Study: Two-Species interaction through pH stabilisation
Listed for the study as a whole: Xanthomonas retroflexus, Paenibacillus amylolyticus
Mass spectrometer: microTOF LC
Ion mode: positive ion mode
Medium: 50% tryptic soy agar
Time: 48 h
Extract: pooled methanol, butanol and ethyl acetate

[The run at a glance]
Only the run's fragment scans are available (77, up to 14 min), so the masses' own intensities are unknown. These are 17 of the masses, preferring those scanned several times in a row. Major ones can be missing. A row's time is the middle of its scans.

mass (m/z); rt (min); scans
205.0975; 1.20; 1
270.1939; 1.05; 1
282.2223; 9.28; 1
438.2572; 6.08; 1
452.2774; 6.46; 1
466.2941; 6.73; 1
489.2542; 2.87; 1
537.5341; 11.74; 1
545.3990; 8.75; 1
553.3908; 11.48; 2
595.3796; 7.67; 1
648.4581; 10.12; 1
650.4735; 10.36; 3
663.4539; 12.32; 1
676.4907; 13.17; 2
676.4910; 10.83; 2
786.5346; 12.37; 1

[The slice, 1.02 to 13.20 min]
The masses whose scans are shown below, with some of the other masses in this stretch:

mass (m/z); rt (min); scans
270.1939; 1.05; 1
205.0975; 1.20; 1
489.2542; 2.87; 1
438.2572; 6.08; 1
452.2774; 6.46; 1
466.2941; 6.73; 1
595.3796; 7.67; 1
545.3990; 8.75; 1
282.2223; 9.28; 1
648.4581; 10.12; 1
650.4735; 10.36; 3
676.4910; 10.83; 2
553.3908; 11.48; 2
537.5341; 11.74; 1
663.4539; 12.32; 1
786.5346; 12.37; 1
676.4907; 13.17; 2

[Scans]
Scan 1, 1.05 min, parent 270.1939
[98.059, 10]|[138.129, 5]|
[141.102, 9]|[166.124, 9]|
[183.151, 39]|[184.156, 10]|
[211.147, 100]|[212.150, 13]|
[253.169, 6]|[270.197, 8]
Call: Ion C12H24N5O2+, likely [M+H]+ of C12H23N5O2; structure open. This scan alone may not settle the call.
Peaks:
  270.197 C12H24N5O2+ (precursor)
  253.169 C12H21N4O2+ loss of NH3
  211.147 C11H19N2O2+ loss of CH5N3
  183.151 C10H19N2O+ loss of C2H5N3O
  166.124 C10H16NO+
  138.129 C9H16N+
Ranked candidates for C12H23N5O2 [M+H]+:
  cyclo(L-Leu-Arg), CC(C)CC1NC(=O)C(CCCNC(=N)N)NC1=O, p=33%
  CCC(C)C1NC(=O)C(CCCNC(=N)N)NC1=O (in silico), p=6%
  not listed, p=61%

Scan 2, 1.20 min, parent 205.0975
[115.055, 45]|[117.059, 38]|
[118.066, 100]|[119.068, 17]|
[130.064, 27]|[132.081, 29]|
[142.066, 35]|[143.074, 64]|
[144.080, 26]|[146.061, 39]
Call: Ion C11H13N2O2+, likely [M+H]+ of C11H12N2O2; structure open. Likely class: Indoles and derivatives.
Peaks:
  146.061 C9H8NO+ loss of C2H5NO
  144.080 C10H10N+ loss of CH3NO2
  142.066 C10H8N+ loss of CH5NO2
  132.081 C9H10N+ loss of C2H3NO2
  130.064 C9H8N+ loss of C2H5NO2
  118.066 C8H8N+ loss of C3H5NO2
  115.055 C9H7+ loss of C2H6N2O2
Ranked candidates for C11H12N2O2 [M+H]+:
  Tryptophan, NC(Cc1c[nH]c2ccccc12)C(=O)O, p=16%
  not listed, p=84%

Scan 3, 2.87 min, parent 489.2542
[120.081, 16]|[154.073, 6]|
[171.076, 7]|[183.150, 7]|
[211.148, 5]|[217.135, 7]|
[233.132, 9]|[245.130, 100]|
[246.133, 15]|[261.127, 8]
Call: Ion formula C28H33N4O4+; adduct and structure open. Likely class: Carboxylic acids and derivatives.
Peaks:
  245.130 C14H17N2O2+
  217.135 C13H17N2O+
  211.148 C16H19+
  183.150 C10H19N2O+
  171.076 C7H11N2O3+
  120.081 C8H10N+

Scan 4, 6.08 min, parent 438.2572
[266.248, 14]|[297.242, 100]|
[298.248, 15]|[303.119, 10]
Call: Tentatively the lipid LPE 15:1 (C20H40NO7P, [M+H]+).
Peaks:
  297.242 C18H33O3+
  266.248 C17H32NO+

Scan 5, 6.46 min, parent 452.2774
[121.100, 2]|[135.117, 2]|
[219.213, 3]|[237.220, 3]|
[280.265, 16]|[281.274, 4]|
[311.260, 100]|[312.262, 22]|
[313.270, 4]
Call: Ion C21H43NO7P+, likely [M+H]+ of C21H42NO7P; structure open. Likely class: Glycerophospholipids.
Peaks:
  311.260 C19H35O3+
  280.265 C18H34NO+

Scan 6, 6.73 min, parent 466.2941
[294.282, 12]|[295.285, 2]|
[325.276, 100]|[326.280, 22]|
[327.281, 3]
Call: Tentatively the lipid LPE 17:1 (C22H44NO7P, [M+H]+).
Peaks:
  325.276 C20H37O3+
  294.282 C19H36NO+

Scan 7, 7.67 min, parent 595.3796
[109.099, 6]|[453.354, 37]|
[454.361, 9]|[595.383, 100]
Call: [M+Na]+ of C31H56O9; best candidate, uncertain: CCCCCCCCCc1ccc(OCCOCCOCCOCCOCCOCCOCCOCCO)cc1. This ion alone may not settle the call.
Peaks:
  595.383 C31H56NaO9+ (precursor)
  453.354 C25H50NaO5+

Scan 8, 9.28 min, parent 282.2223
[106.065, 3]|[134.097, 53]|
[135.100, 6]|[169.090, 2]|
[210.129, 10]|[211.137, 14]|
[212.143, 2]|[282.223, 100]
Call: [M+H]+ of C20H27N; best candidate, uncertain: N-phenyl-4-(2,4,4-trimethylpentan-2-yl)aniline, CC(C)(C)CC(C)(C)c1ccc(Nc2ccccc2)cc1. Likely class: Benzene and substituted derivatives.
Peaks:
  282.223 C20H28N+ (precursor)
  210.129 C15H16N+ loss of C5H12
  134.097 C9H12N+
  106.065 C7H8N+
Ranked candidates for C20H27N [M+H]+:
  N-phenyl-4-(2,4,4-trimethylpentan-2-yl)aniline, CC(C)(C)CC(C)(C)c1ccc(Nc2ccccc2)cc1, p=58%
  DBDPA, CC(C)(C)c1ccc(Nc2ccc(C(C)(C)C)cc2)cc1, p=10%
  4-(2-methylheptan-2-yl)-N-phenylaniline, CCCCCC(C)(C)c1ccc(Nc2ccccc2)cc1, p=6%
  not listed, p=26%

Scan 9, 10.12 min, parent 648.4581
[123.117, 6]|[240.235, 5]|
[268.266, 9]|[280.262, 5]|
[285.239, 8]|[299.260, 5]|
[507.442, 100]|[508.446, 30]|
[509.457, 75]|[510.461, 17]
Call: Ion formula probably C34H67NO8P+. Likely class: Glycerophospholipids. This scan alone may not settle the call.
Peaks:
  507.442 C32H59O4+
  299.260 C18H35O3+
  280.262 C18H34NO+
  268.266 C17H34NO+
  240.235 C15H30NO+
  123.117 C9H15+

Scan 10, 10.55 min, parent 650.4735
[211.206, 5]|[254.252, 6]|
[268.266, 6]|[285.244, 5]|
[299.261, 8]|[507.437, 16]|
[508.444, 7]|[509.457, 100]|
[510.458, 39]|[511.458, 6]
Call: Ion formula C34H69NO8P+; adduct and structure open. Likely class: Glycerophospholipids.
Peaks:
  509.457 C32H61O4+
  299.261 C18H35O3+
  285.244 C17H33O3+
  268.266 C17H34NO+
  254.252 C16H32NO+
  211.206 C14H27O+

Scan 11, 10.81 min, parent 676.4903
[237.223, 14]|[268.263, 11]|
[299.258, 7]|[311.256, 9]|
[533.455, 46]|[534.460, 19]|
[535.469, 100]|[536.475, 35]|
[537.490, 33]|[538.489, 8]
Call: Ion C36H71NO8P+, likely [M+H]+ of C36H70NO8P; structure open. Likely class: Glycerophospholipids.
Peaks:
  538.489 C33H64NO4+
  537.490 C34H65O4+
  299.258 C18H35O3+
  268.263 C17H34NO+
  237.223 C16H29O+

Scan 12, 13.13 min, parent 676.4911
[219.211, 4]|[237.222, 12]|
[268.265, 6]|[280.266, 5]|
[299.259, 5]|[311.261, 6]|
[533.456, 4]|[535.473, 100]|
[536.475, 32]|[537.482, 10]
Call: Ion formula C36H71NO8P+; adduct and structure open. Likely class: Glycerophospholipids.
Peaks:
  535.473 C34H63O4+
  311.261 C19H35O3+
  299.259 C18H35O3+
  280.266 C18H34NO+
  268.265 C17H34NO+
  237.222 C16H29O+

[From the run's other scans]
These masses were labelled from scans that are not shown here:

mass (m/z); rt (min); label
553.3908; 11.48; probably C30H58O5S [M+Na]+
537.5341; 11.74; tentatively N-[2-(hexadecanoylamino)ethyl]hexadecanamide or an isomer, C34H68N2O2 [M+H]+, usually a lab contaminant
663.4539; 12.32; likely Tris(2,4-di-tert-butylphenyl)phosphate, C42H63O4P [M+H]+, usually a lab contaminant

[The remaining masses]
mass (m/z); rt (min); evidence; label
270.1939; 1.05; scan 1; probably C12H23N5O2 [M+H]+
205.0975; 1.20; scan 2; probably C11H12N2O2 [M+H]+
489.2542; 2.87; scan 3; C28H33N4O4+
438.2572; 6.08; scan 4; tentatively LPE 15:1, C20H40NO7P [M+H]+
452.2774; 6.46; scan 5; probably C21H42NO7P [M+H]+
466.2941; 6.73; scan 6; tentatively LPE 17:1, C22H44NO7P [M+H]+
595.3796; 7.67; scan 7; tentatively CCCCCCCCCc1ccc(OCCOCCOCCOCCOCCOCCOCCOCCO)cc1, C31H56O9 [M+Na]+, usually a lab contaminant
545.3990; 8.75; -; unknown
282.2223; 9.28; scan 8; tentatively N-phenyl-4-(2,4,4-trimethylpentan-2-yl)aniline, C20H27N [M+H]+, usually a lab contaminant
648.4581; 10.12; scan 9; tentatively C34H67NO8P+
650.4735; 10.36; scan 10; C34H69NO8P+
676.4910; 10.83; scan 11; probably C36H70NO8P [M+H]+
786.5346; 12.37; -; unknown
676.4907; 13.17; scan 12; C36H71NO8P+